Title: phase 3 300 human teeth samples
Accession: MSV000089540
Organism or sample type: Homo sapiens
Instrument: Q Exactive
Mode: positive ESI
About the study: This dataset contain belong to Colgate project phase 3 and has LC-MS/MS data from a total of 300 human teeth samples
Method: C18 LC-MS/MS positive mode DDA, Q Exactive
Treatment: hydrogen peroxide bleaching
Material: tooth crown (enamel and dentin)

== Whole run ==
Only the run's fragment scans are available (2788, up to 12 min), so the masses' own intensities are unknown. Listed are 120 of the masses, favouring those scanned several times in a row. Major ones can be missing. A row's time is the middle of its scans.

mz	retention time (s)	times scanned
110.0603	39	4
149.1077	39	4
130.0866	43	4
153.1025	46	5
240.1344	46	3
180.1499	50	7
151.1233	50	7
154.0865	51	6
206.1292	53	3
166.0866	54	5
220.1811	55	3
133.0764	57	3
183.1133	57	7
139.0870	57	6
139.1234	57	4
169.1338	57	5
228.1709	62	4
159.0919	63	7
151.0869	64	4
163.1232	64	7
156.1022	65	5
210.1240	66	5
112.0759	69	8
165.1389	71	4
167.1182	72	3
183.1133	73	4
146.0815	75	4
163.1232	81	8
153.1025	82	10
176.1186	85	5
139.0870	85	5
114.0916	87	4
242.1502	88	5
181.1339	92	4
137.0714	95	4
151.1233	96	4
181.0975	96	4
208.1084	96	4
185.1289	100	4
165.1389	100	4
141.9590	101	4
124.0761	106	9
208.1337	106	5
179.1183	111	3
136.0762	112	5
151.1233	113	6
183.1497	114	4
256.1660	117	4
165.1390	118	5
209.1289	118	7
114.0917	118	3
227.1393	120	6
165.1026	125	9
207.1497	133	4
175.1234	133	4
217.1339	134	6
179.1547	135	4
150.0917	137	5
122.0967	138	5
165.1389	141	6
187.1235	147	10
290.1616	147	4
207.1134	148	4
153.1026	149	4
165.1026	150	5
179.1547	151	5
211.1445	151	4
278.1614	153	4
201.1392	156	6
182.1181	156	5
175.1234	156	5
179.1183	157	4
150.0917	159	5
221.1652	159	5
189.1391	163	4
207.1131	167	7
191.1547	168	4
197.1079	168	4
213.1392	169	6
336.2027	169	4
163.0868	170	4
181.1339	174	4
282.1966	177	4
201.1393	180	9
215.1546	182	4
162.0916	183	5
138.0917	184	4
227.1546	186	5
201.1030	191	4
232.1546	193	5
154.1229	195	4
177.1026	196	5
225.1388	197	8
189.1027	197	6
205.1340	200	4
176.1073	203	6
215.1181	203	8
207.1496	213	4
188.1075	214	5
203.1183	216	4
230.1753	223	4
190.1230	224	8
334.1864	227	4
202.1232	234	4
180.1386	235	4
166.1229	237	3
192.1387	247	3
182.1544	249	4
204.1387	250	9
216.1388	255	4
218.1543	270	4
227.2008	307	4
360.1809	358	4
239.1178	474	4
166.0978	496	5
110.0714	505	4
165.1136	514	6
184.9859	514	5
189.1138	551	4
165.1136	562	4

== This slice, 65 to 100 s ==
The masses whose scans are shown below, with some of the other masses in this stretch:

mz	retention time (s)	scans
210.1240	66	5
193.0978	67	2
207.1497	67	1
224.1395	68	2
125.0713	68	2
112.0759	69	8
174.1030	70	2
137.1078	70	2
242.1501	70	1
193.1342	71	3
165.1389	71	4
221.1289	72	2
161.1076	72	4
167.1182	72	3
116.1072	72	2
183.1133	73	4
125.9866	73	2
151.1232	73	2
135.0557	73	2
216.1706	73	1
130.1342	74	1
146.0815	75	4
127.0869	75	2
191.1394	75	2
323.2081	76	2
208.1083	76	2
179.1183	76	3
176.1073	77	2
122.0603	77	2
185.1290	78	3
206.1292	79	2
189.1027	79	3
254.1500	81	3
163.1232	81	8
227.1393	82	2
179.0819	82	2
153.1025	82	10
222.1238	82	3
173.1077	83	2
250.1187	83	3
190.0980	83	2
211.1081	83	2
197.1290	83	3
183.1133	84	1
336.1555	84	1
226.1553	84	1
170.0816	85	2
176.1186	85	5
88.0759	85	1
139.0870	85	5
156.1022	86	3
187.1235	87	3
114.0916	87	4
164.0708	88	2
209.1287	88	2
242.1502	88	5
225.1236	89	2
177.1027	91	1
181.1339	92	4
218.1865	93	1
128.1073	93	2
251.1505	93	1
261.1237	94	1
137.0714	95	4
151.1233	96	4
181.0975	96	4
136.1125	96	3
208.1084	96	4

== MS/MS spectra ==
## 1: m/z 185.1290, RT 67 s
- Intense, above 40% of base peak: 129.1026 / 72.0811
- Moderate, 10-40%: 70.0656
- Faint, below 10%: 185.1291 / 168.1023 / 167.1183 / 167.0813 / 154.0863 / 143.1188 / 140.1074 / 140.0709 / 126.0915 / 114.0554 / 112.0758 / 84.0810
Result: Ion formula C9H17N2O2+; adduct and structure open.
Assigned peaks:
- 70.0656: C4H8N+ (loss of C5H9NO2)
- 72.0811: C4H10N+ (loss of C5H7NO2)
- 84.0810: C5H10N+ (loss of C4H7NO2)
- 112.0758: C6H10NO+ (loss of C3H7NO)
- 114.0554: C5H8NO2+ (loss of C4H9N)
- 126.0915: C7H12NO+ (loss of C2H5NO)
- 129.1026: C6H13N2O+ (loss of C3H4O)
- 140.0709: C7H10NO2+ (loss of C2H7N)
- 140.1074: C8H14NO+ (loss of CH3NO)
- 143.1188: C7H15N2O+ (loss of C2H2O)
- 154.0863: C8H12NO2+ (loss of CH5N)
- 167.1183: C9H15N2O+ (loss of H2O)
- 168.1023: C9H14NO2+ (loss of NH3)
- 185.1291: C9H17N2O2+ (precursor)

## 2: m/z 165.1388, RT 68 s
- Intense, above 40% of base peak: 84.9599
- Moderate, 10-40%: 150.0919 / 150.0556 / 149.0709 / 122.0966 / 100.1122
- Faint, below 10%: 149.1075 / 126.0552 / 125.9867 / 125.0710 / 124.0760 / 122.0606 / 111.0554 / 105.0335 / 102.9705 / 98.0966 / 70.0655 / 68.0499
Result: Ion formula C10H17N2+; adduct and structure open. A better scan would help confirm this. Much of the strong signal is not assigned to this ion.

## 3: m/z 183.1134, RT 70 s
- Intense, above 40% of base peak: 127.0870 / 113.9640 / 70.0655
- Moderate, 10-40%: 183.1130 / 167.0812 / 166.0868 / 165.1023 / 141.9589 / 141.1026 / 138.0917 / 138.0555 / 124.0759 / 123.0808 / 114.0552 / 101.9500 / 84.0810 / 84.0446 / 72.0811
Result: Ion formula probably C9H15N2O2+. A better scan would help confirm this.
Assigned peaks:
- 70.0655: C4H8N+ (loss of C5H7NO2)
- 72.0811: C4H10N+ (loss of C5H5NO2)
- 84.0446: C4H6NO+ (loss of C5H9NO)
- 84.0810: C5H10N+ (loss of C4H5NO2)
- 114.0552: C5H8NO2+ (loss of C4H7N)
- 123.0808: C8H11O+ (loss of CH4N2O)
- 124.0759: C7H10NO+ (loss of C2H5NO)
- 127.0870: C6H11N2O+ (loss of C3H4O)
- 138.0555: C7H8NO2+ (loss of C2H7N)
- 138.0917: C8H12NO+ (loss of CH3NO)
- 141.1026: C7H13N2O+ (loss of C2H2O)
- 165.1023: C9H13N2O+ (loss of H2O)
- 166.0868: C9H12NO2+ (loss of NH3)
- 167.0812: C8H11N2O2+ (loss of CH4)
- 183.1130: C9H15N2O2+ (precursor)

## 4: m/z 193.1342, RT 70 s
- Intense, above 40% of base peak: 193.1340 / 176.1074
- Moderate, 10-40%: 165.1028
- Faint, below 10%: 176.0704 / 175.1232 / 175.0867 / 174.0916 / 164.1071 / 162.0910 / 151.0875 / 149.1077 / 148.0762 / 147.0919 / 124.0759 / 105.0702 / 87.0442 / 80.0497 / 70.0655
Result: Ion formula C11H17N2O+; adduct and structure open.
Assigned peaks:
- 70.0655: C4H8N+ (loss of C7H9NO)
- 80.0497: C5H6N+ (loss of C6H11NO)
- 105.0702: C8H9+ (loss of C3H8N2O)
- 124.0759: C7H10NO+ (loss of C4H7N)
- 147.0919: C9H11N2+ (loss of C2H6O)
- 148.0762: C9H10NO+ (loss of C2H7N)
- 149.1077: C9H13N2+ (loss of C2H4O)
- 151.0875: C8H11N2O+ (loss of C3H6)
- 162.0910: C10H12NO+ (loss of CH5N)
- 164.1071: C10H14NO+ (loss of CH3N)
- 165.1028: C9H13N2O+ (loss of C2H4)
- 175.1232: C11H15N2+ (loss of H2O)
- 176.1074: C11H14NO+ (loss of NH3)
- 193.1340: C11H17N2O+ (precursor)

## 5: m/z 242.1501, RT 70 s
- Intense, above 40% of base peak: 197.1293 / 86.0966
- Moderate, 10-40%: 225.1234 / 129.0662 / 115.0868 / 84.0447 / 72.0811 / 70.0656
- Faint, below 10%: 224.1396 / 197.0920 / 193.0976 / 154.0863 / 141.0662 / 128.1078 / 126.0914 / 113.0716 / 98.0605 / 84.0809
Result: Ion formula C11H20N3O3+; adduct and structure open. Likely class: Carboxylic acids and derivatives.
Assigned peaks:
- 70.0656: C4H8N+ (loss of C7H12N2O3)
- 72.0811: C4H10N+ (loss of C7H10N2O3)
- 84.0447: C4H6NO+ (loss of C7H14N2O2)
- 84.0809: C5H10N+ (loss of C6H10N2O3)
- 86.0966: C5H12N+ (loss of C6H8N2O3)
- 98.0605: C5H8NO+ (loss of C6H12N2O2)
- 113.0716: C5H9N2O+ (loss of C6H11NO2)
- 115.0868: C5H11N2O+ (loss of C6H9NO2)
- 126.0914: C7H12NO+ (loss of C4H8N2O2)
- 128.1078: C7H14NO+ (loss of C4H6N2O2)
- 129.0662: C5H9N2O2+ (loss of C6H11NO)
- 141.0662: C6H9N2O2+ (loss of C5H11NO)
- 154.0863: C8H12NO2+ (loss of C3H8N2O)
- 193.0976: C10H13N2O2+
- 197.0920: C9H13N2O3+ (loss of C2H7N)
- 197.1293: C10H17N2O2+ (loss of CH3NO)
- 224.1396: C11H18N3O2+ (loss of H2O)
- 225.1234: C11H17N2O3+ (loss of NH3)
Candidates for C11H19N3O3 [M+H]+, with the chance of each:
- CC(C)CC1NC(=O)C(CCC(N)=O)NC1=O, p=0.50
- CC(C)CC(NC(=O)C1CCC(=O)N1)C(N)=O, p=0.14
- none of these, p=0.36

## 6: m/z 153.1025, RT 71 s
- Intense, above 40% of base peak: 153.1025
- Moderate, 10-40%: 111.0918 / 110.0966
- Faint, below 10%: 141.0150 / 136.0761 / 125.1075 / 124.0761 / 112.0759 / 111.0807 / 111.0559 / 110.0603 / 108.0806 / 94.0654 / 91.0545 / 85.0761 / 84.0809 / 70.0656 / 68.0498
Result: Ion formula C8H13N2O+; adduct and structure open.
Assigned peaks:
- 68.0498: C4H6N+ (loss of C4H7NO)
- 70.0656: C4H8N+ (loss of C4H5NO)
- 84.0809: C5H10N+ (loss of C3H3NO)
- 85.0761: C4H9N2+ (loss of C4H4O)
- 91.0545: C7H7+ (loss of CH6N2O)
- 94.0654: C6H8N+ (loss of C2H5NO)
- 108.0806: C7H10N+ (loss of CH3NO)
- 110.0603: C6H8NO+ (loss of C2H5N)
- 110.0966: C7H12N+ (loss of HNCO)
- 111.0559: C5H7N2O+ (loss of C3H6)
- 111.0807: C7H11O+ (loss of CH2N2)
- 111.0918: C6H11N2+ (loss of C2H2O)
- 112.0759: C6H10NO+ (loss of C2H3N)
- 124.0761: C7H10NO+ (loss of CH3N)
- 125.1075: C7H13N2+ (loss of CO)
- 136.0761: C8H10NO+ (loss of NH3)
- 153.1025: C8H13N2O+ (precursor)

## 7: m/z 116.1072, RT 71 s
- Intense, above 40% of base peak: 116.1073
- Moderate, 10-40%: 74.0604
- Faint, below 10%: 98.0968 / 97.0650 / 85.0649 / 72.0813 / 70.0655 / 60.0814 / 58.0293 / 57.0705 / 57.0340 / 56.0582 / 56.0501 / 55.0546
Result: Ion formula C6H14NO+; adduct and structure open.
Assigned peaks:
- 56.0501: C3H6N+ (loss of C3H8O)
- 57.0340: C3H5O+ (loss of C3H9N)
- 57.0705: C4H9+ (loss of C2H5NO)
- 58.0293: C2H4NO+ (loss of C4H10)
- 60.0814: C3H10N+ (loss of C3H4O)
- 70.0655: C4H8N+ (loss of C2H6O)
- 72.0813: C4H10N+ (loss of C2H4O)
- 74.0604: C3H8NO+ (loss of C3H6)
- 85.0649: C5H9O+ (loss of CH5N)
- 98.0968: C6H12N+ (loss of H2O)
- 116.1073: C6H14NO+ (precursor)

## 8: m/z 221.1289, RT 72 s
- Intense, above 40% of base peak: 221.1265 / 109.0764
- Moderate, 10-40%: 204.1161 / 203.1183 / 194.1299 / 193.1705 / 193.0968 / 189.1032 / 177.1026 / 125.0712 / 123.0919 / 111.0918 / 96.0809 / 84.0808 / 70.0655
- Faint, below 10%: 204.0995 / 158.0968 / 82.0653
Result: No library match. No formula scored well. Neutral losses: H2O to 203.1183, C2H4 to 193.0968, CH4O to 189.1032. Small ions: 158.0968 C11H12N+, 125.0712 C6H9N2O+, 123.0919 C7H11N2+, 111.0918 C6H11N2+, 109.0764 C6H9N2+, 96.0809 C6H10N+, 84.0808 C5H10N+, 82.0653 C5H8N+, 70.0655 C4H8N+. Often a marker: 84.0808 (lysine or pipecolate immonium), 70.0655 (proline immonium); isomers are possible.

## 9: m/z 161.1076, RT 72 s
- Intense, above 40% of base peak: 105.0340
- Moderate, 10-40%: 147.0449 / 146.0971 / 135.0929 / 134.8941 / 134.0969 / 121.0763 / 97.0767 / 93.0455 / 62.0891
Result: Ion formula probably C10H13N2+. Much of the strong signal is not assigned to this ion.

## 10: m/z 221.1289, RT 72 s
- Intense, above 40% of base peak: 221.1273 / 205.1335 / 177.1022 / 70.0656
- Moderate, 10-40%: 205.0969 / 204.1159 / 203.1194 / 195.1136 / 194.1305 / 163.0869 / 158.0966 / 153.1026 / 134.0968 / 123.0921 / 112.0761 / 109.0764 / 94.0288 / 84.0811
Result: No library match. Candidate ion formulas, none certain: C12H17N2O2+, score 0.83. Under C12H17N2O2+: assigned ions: 205.0969 C11H13N2O2+, 203.1194 C12H15N2O+, 195.1136 C10H15N2O2+, 177.1022 C10H13N2O+, 163.0869 C9H11N2O+, 158.0966 C11H12N+, 153.1026 C8H13N2O+, 134.0968 C9H12N+, 123.0921 C7H11N2+, 112.0761 C6H10NO+, 109.0764 C6H9N2+, 94.0288 C5H4NO+, 84.0811 C5H10N+, 70.0656 C4H8N+. Neutral losses: H2O to 203.1194.

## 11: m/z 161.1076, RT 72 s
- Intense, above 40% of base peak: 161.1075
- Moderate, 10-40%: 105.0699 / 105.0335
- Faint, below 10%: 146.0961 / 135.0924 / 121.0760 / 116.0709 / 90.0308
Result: Ion formula probably C10H13N2+.
Assigned peaks:
- 105.0699: C8H9+ (loss of C2H4N2)
- 121.0760: C7H9N2+ (loss of C3H4)
- 135.0924: C8H11N2+ (loss of C2H2)
- 161.1075: C10H13N2+ (precursor)

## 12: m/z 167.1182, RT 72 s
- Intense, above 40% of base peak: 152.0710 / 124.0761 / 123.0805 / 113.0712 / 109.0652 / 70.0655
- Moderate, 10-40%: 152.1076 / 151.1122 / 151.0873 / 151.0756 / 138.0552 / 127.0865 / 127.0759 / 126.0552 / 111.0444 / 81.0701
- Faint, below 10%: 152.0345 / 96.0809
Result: Ion formula C9H15N2O+; adduct and structure open.
Assigned peaks:
- 70.0655: C4H8N+ (loss of C5H7NO)
- 81.0701: C6H9+ (loss of C3H6N2O)
- 96.0809: C6H10N+ (loss of C3H5NO)
- 109.0652: C7H9O+ (loss of C2H6N2)
- 113.0712: C5H9N2O+ (loss of C4H6)
- 123.0805: C8H11O+ (loss of CH4N2)
- 124.0761: C7H10NO+ (loss of C2H5N)
- 127.0865: C6H11N2O+ (loss of C3H4)
- 151.0873: C8H11N2O+ (loss of CH4)

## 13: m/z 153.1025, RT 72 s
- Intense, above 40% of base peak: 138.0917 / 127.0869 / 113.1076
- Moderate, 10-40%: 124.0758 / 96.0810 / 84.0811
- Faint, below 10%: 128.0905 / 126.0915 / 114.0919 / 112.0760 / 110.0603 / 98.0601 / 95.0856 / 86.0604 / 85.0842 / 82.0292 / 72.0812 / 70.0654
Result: Ion formula probably C8H13N2O+.
Assigned peaks:
- 70.0654: C4H8N+ (loss of C4H5NO)
- 72.0812: C4H10N+ (loss of C4H3NO)
- 82.0292: C4H4NO+ (loss of C4H9N)
- 84.0811: C5H10N+ (loss of C3H3NO)
- 86.0604: C4H8NO+ (loss of C4H5N)
- 95.0856: C7H11+ (loss of CH2N2O)
- 96.0810: C6H10N+ (loss of C2H3NO)
- 98.0601: C5H8NO+ (loss of C3H5N)
- 110.0603: C6H8NO+ (loss of C2H5N)
- 112.0760: C6H10NO+ (loss of C2H3N)
- 114.0919: C6H12NO+ (loss of C2HN)
- 124.0758: C7H10NO+ (loss of CH3N)
- 126.0915: C7H12NO+ (loss of HCN)
- 127.0869: C6H11N2O+ (loss of C2H2)

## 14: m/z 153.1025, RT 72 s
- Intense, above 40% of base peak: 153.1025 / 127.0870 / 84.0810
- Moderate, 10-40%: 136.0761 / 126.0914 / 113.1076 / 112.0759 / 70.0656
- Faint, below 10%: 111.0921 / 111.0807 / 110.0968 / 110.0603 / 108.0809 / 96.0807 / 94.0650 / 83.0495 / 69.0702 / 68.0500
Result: Ion formula probably C8H13N2O+.
Assigned peaks:
- 70.0656: C4H8N+ (loss of C4H5NO)
- 84.0810: C5H10N+ (loss of C3H3NO)
- 94.0650: C6H8N+ (loss of C2H5NO)
- 96.0807: C6H10N+ (loss of C2H3NO)
- 110.0968: C7H12N+ (loss of HNCO)
- 111.0807: C7H11O+ (loss of CH2N2)
- 111.0921: C6H11N2+ (loss of C2H2O)
- 112.0759: C6H10NO+ (loss of C2H3N)
- 126.0914: C7H12NO+ (loss of HCN)
- 127.0870: C6H11N2O+ (loss of C2H2)
- 136.0761: C8H10NO+ (loss of NH3)
- 153.1025: C8H13N2O+ (precursor)

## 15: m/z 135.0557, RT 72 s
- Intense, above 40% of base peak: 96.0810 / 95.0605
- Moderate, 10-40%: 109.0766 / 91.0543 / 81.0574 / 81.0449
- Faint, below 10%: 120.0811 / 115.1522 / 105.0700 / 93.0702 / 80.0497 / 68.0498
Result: Ion formula C7H7N2O+; adduct and structure open. A better scan would help confirm this. Much of the strong signal is not assigned to this ion.

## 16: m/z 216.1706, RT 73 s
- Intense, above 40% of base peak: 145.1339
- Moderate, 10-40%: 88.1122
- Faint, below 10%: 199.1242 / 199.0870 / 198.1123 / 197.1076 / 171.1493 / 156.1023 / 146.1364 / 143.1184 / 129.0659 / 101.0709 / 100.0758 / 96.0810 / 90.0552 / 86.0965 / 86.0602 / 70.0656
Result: C10H22N3O2+; most likely C10H21N3O2 as [M+H]+. No structure assigned. Likely class: Carboxylic acids and derivatives.
Assigned peaks:
- 70.0656: C4H8N+ (loss of C6H14N2O2)
- 86.0602: C4H8NO+ (loss of C6H14N2O)
- 86.0965: C5H12N+ (loss of C5H10N2O2)
- 88.1122: C5H14N+ (loss of C5H8N2O2)
- 90.0552: C3H8NO2+ (loss of C7H14N2)
- 96.0810: C6H10N+ (loss of C4H12N2O2)
- 100.0758: C5H10NO+ (loss of C5H12N2O)
- 101.0709: C4H9N2O+ (loss of C6H13NO)
- 129.0659: C5H9N2O2+ (loss of C5H13N)
- 143.1184: C7H15N2O+ (loss of C3H7NO)
- 145.1339: C7H17N2O+ (loss of C3H5NO)
- 156.1023: C8H14NO2+ (loss of C2H8N2)
- 171.1493: C9H19N2O+ (loss of CH3NO)

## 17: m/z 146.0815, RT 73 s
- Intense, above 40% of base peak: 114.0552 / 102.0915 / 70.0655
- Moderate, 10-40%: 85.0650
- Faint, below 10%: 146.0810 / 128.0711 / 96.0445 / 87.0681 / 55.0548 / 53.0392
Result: Ion formula C6H12NO3+; adduct and structure open.
Assigned peaks:
- 53.0392: C4H5+ (loss of C2H7NO3)
- 70.0655: C4H8N+ (loss of C2H4O3)
- 85.0650: C5H9O+ (loss of CH3NO2)
- 96.0445: C5H6NO+
- 102.0915: C5H12NO+ (loss of CO2)
- 114.0552: C5H8NO2+ (loss of CH4O)
- 146.0810: C6H12NO3+ (precursor)

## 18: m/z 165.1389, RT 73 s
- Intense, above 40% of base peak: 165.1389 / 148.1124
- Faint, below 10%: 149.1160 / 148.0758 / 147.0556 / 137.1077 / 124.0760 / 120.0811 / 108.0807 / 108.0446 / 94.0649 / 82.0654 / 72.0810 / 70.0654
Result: Ion formula C10H17N2+; adduct and structure open.
Assigned peaks:
- 82.0654: C5H8N+ (loss of C5H9N)
- 94.0649: C6H8N+ (loss of C4H9N)
- 108.0807: C7H10N+ (loss of C3H7N)
- 120.0811: C8H10N+ (loss of C2H7N)
- 137.1077: C8H13N2+ (loss of C2H4)
- 148.1124: C10H14N+ (loss of NH3)
- 165.1389: C10H17N2+ (precursor)

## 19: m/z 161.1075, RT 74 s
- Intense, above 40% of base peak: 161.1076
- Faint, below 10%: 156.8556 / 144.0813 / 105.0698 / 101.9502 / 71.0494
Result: C10H13N2+; most likely C10H12N2 as [M+H]+. No structure assigned.
Assigned peaks:
- 105.0698: C8H9+ (loss of C2H4N2)
- 144.0813: C10H10N+ (loss of NH3)
- 161.1076: C10H13N2+ (precursor)
Candidates for C10H12N2 [M+H]+, with the chance of each:
- Tryptamine, NCCc1c[nH]c2ccccc12, p=0.26
- (2-methylindolizin-8-yl)methanamine, Cc1cc2c(CN)cccn2c1, p=0.13
- 7-methyl-1,2-dihydroisoquinolin-1-amine, Cc1ccc2c(c1)C(N)NC=C2, p=0.12
- none of these, p=0.49

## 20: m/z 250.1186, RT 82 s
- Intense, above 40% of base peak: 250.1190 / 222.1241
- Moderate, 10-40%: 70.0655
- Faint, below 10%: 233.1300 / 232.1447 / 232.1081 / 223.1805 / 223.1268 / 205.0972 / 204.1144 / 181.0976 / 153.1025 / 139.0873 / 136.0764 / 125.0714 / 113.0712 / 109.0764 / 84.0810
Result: Ion formula C12H16N3O3+; adduct and structure open.
Assigned peaks:
- 70.0655: C4H8N+ (loss of C8H8N2O3)
- 84.0810: C5H10N+ (loss of C7H6N2O3)
- 109.0764: C6H9N2+ (loss of C6H7NO3)
- 113.0712: C5H9N2O+ (loss of C7H7NO2)
- 125.0714: C6H9N2O+ (loss of C6H7NO2)
- 136.0764: C8H10NO+ (loss of C4H6N2O2)
- 139.0873: C7H11N2O+ (loss of C5H5NO2)
- 153.1025: C8H13N2O+ (loss of C4H3NO2)
- 181.0976: C9H13N2O2+ (loss of C3H3NO)
- 204.1144: C11H14N3O+ (loss of CH2O2)
- 205.0972: C11H13N2O2+ (loss of CH3NO)
- 222.1241: C11H16N3O2+ (loss of CO)
- 232.1081: C12H14N3O2+ (loss of H2O)
- 250.1190: C12H16N3O3+ (precursor)

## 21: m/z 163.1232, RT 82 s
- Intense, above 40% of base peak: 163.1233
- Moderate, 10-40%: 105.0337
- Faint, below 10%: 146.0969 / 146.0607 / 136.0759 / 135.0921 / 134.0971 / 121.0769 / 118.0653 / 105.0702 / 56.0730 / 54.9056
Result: Ion formula probably C10H15N2+. May be an in-source fragment.

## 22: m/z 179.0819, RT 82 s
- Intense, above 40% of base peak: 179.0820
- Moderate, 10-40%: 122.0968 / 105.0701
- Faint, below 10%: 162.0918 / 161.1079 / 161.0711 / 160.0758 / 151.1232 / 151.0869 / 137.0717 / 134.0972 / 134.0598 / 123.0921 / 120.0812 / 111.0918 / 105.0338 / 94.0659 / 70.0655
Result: Ion formula probably C9H11N2O2+.
Assigned peaks:
- 70.0655: C4H8N+ (loss of C5H3NO2)
- 94.0659: C6H8N+ (loss of C3H3NO2)
- 105.0338: C7H5O+ (loss of C2H6N2O)
- 105.0701: C8H9+ (loss of CH2N2O2)
- 120.0812: C8H10N+ (loss of CHNO2)
- 123.0921: C7H11N2+ (loss of C2O2)
- 134.0598: C8H8NO+ (loss of CH3NO)
- 137.0717: C7H9N2O+ (loss of C2H2O)
- 151.0869: C8H11N2O+ (loss of CO)
- 161.0711: C9H9N2O+ (loss of H2O)
- 179.0820: C9H11N2O2+ (precursor)

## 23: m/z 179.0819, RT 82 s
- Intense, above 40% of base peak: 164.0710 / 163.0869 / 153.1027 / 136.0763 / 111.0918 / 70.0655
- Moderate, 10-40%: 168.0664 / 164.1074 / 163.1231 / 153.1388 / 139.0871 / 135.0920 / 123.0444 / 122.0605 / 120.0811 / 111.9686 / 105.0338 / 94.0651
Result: Ion formula probably C9H11N2O2+. A better scan would help confirm this.
Assigned peaks:
- 70.0655: C4H8N+ (loss of C5H3NO2)
- 94.0651: C6H8N+ (loss of C3H3NO2)
- 105.0338: C7H5O+ (loss of C2H6N2O)
- 120.0811: C8H10N+ (loss of CHNO2)
- 122.0605: C7H8NO+ (loss of C2H3NO)
- 123.0444: C7H7O2+ (loss of C2H4N2)
- 135.0920: C8H11N2+ (loss of CO2)
- 136.0763: C8H10NO+ (loss of HNCO)

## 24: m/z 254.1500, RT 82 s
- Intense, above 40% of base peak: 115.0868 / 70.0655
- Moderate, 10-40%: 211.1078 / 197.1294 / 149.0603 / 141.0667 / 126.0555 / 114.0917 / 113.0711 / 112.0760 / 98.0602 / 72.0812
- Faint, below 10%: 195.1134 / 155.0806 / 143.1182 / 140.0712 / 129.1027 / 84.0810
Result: Ion formula probably C12H20N3O3+.
Assigned peaks:
- 70.0655: C4H8N+ (loss of C8H12N2O3)
- 72.0812: C4H10N+ (loss of C8H10N2O3)
- 84.0810: C5H10N+ (loss of C7H10N2O3)
- 98.0602: C5H8NO+ (loss of C7H12N2O2)
- 112.0760: C6H10NO+ (loss of C6H10N2O2)
- 113.0711: C5H9N2O+ (loss of C7H11NO2)
- 114.0917: C6H12NO+ (loss of C6H8N2O2)
- 115.0868: C5H11N2O+ (loss of C7H9NO2)
- 126.0555: C6H8NO2+ (loss of C6H12N2O)
- 129.1027: C6H13N2O+ (loss of C6H7NO2)
- 140.0712: C7H10NO2+ (loss of C5H10N2O)
- 141.0667: C6H9N2O2+ (loss of C6H11NO)
- 143.1182: C7H15N2O+ (loss of C5H5NO2)
- 149.0603: C9H9O2+ (loss of C3H11N3O)
- 195.1134: C10H15N2O2+ (loss of C2H5NO)
- 197.1294: C10H17N2O2+ (loss of C2H3NO)
- 211.1078: C10H15N2O3+ (loss of C2H5N)

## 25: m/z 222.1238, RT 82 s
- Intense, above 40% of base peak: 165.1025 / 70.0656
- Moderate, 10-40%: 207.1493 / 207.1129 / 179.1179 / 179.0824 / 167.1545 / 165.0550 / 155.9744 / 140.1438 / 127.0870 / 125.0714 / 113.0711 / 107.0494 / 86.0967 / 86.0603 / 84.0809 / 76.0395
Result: Ion formula probably C11H16N3O2+. A better scan would help confirm this.
Assigned peaks:
- 70.0656: C4H8N+ (loss of C7H8N2O2)
- 76.0395: C2H6NO2+ (loss of C9H10N2)
- 84.0809: C5H10N+ (loss of C6H6N2O2)
- 86.0603: C4H8NO+ (loss of C7H8N2O)
- 86.0967: C5H12N+ (loss of C6H4N2O2)
- 107.0494: C7H7O+ (loss of C4H9N3O)
- 113.0711: C5H9N2O+ (loss of C6H7NO)
- 125.0714: C6H9N2O+ (loss of C5H7NO)
- 127.0870: C6H11N2O+ (loss of C5H5NO)
- 165.1025: C9H13N2O+ (loss of C2H3NO)
- 179.0824: C9H11N2O2+ (loss of C2H5N)
- 179.1179: C10H15N2O+ (loss of HNCO)

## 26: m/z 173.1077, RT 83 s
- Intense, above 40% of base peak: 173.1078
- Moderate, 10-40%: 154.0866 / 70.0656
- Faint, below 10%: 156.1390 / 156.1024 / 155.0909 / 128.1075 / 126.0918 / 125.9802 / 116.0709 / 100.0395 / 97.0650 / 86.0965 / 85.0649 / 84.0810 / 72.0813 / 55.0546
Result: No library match. No formula scored well. Small ions: 55.0546 C4H7+.

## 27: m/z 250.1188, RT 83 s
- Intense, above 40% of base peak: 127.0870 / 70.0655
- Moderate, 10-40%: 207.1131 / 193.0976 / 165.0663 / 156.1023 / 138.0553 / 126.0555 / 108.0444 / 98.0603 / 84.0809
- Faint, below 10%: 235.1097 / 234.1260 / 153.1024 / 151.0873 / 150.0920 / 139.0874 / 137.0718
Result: Ion formula C12H16N3O3+; adduct and structure open. A better scan would help confirm this.
Assigned peaks:
- 70.0655: C4H8N+ (loss of C8H8N2O3)
- 84.0809: C5H10N+ (loss of C7H6N2O3)
- 98.0603: C5H8NO+ (loss of C7H8N2O2)
- 108.0444: C6H6NO+ (loss of C6H10N2O2)
- 126.0555: C6H8NO2+ (loss of C6H8N2O)
- 127.0870: C6H11N2O+ (loss of C6H5NO2)
- 137.0718: C7H9N2O+ (loss of C5H7NO2)
- 138.0553: C7H8NO2+ (loss of C5H8N2O)
- 139.0874: C7H11N2O+ (loss of C5H5NO2)
- 150.0920: C9H12NO+ (loss of C3H4N2O2)
- 151.0873: C8H11N2O+ (loss of C4H5NO2)
- 153.1024: C8H13N2O+ (loss of C4H3NO2)
- 156.1023: C8H14NO2+ (loss of C4H2N2O)
- 165.0663: C8H9N2O2+ (loss of C4H7NO)
- 193.0976: C10H13N2O2+ (loss of C2H3NO)
- 207.1131: C11H15N2O2+ (loss of HNCO)

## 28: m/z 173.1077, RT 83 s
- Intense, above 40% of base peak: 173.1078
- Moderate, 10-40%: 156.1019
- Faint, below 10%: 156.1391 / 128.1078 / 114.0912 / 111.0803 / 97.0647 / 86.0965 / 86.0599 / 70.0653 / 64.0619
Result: Ion formula probably C11H13N2+. Another ion of the same compound would help confirm this.

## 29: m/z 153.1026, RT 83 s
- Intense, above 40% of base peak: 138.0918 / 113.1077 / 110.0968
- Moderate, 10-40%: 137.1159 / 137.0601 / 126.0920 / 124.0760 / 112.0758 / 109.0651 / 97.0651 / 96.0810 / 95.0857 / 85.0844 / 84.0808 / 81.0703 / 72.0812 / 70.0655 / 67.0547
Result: Ion formula C8H13N2O+; adduct and structure open.
Assigned peaks:
- 67.0547: C5H7+ (loss of C3H6N2O)
- 70.0655: C4H8N+ (loss of C4H5NO)
- 72.0812: C4H10N+ (loss of C4H3NO)
- 81.0703: C6H9+ (loss of C2H4N2O)
- 84.0808: C5H10N+ (loss of C3H3NO)
- 95.0857: C7H11+ (loss of CH2N2O)
- 96.0810: C6H10N+ (loss of C2H3NO)
- 97.0651: C6H9O+ (loss of C2H4N2)
- 109.0651: C7H9O+ (loss of CH4N2)
- 110.0968: C7H12N+ (loss of HNCO)
- 112.0758: C6H10NO+ (loss of C2H3N)
- 124.0760: C7H10NO+ (loss of CH3N)
- 126.0920: C7H12NO+ (loss of HCN)

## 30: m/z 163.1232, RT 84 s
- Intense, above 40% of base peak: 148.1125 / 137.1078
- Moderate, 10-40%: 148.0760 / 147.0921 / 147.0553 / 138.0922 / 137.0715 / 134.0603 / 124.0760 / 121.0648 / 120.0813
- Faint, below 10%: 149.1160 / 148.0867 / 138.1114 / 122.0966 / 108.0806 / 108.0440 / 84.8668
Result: Ion formula C10H15N2+; adduct and structure open. May be an in-source fragment.

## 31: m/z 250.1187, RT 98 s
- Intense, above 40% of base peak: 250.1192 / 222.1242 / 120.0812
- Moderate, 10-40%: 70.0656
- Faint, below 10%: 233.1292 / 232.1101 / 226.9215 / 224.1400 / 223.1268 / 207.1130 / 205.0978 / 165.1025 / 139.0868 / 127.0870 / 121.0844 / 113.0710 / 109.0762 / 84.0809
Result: Ion formula probably C12H16N3O3+.
Assigned peaks:
- 70.0656: C4H8N+ (loss of C8H8N2O3)
- 84.0809: C5H10N+ (loss of C7H6N2O3)
- 109.0762: C6H9N2+ (loss of C6H7NO3)
- 113.0710: C5H9N2O+ (loss of C7H7NO2)
- 120.0812: C8H10N+ (loss of C4H6N2O3)
- 127.0870: C6H11N2O+ (loss of C6H5NO2)
- 139.0868: C7H11N2O+ (loss of C5H5NO2)
- 165.1025: C9H13N2O+ (loss of C3H3NO2)
- 205.0978: C11H13N2O2+ (loss of CH3NO)
- 207.1130: C11H15N2O2+ (loss of HNCO)
- 222.1242: C11H16N3O2+ (loss of CO)
- 250.1192: C12H16N3O3+ (precursor)

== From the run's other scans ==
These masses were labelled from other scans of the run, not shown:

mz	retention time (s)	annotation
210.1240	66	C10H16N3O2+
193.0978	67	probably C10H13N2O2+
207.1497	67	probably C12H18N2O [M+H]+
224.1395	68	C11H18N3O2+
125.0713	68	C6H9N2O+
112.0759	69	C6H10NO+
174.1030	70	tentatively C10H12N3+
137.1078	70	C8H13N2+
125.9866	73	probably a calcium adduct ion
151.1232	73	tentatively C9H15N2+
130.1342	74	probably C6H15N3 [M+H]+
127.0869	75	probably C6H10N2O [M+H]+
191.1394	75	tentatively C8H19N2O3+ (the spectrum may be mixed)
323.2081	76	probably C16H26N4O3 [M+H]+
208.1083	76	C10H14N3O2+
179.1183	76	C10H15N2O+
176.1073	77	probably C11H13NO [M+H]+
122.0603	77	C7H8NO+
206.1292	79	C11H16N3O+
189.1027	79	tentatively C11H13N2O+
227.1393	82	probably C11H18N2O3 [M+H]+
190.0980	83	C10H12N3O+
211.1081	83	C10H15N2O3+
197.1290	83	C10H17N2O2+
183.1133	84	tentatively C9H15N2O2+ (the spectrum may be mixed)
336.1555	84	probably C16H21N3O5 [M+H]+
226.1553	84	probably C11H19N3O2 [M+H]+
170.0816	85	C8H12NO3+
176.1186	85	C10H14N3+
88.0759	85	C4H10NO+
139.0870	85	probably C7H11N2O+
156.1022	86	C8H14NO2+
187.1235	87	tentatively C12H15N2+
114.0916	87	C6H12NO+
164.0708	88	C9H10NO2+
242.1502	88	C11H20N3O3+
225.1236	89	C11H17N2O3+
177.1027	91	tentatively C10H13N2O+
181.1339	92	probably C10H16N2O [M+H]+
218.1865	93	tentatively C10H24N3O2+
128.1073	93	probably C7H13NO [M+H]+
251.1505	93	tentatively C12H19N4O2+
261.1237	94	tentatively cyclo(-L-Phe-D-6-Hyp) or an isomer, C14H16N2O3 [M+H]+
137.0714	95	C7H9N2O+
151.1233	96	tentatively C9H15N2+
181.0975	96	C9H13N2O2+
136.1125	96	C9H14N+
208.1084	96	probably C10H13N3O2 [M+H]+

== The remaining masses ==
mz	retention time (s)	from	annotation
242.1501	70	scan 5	C11H20N3O3+
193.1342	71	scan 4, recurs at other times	C11H17N2O+ (perhaps background, or a peak's tail)
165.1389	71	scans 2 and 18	probably C10H17N2+ (the spectrum may be mixed)
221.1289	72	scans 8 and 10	not assigned
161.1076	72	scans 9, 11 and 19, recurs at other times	probably C10H12N2 [M+H]+ (perhaps background, or a peak's tail)
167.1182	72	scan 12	C9H15N2O+
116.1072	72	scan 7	C6H14NO+
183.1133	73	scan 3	tentatively C9H15N2O2+
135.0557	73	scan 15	probably C7H7N2O+ (the spectrum may be mixed)
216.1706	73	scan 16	probably C10H21N3O2 [M+H]+
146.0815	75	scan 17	C6H12NO3+
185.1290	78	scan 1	C9H17N2O2+
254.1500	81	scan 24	tentatively C12H20N3O3+
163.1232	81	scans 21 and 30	tentatively C10H15N2+
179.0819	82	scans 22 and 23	tentatively C9H11N2O2+
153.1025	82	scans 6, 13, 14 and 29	C8H13N2O+
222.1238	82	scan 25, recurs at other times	tentatively C11H16N3O2+ (perhaps background, or a peak's tail)
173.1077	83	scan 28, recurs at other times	tentatively C11H13N2+ (perhaps background, or a peak's tail)
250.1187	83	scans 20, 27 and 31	C12H16N3O3+
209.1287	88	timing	probably [M+H-NH3]+ of the molecule that gives 226.1553 (C11H19N3O2)

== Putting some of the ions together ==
- At 84 s, 2 masses probably come from one molecule, C11H19N3O2: 226.1553 [M+H]+ and 209.1287 [M+H-NH3]+.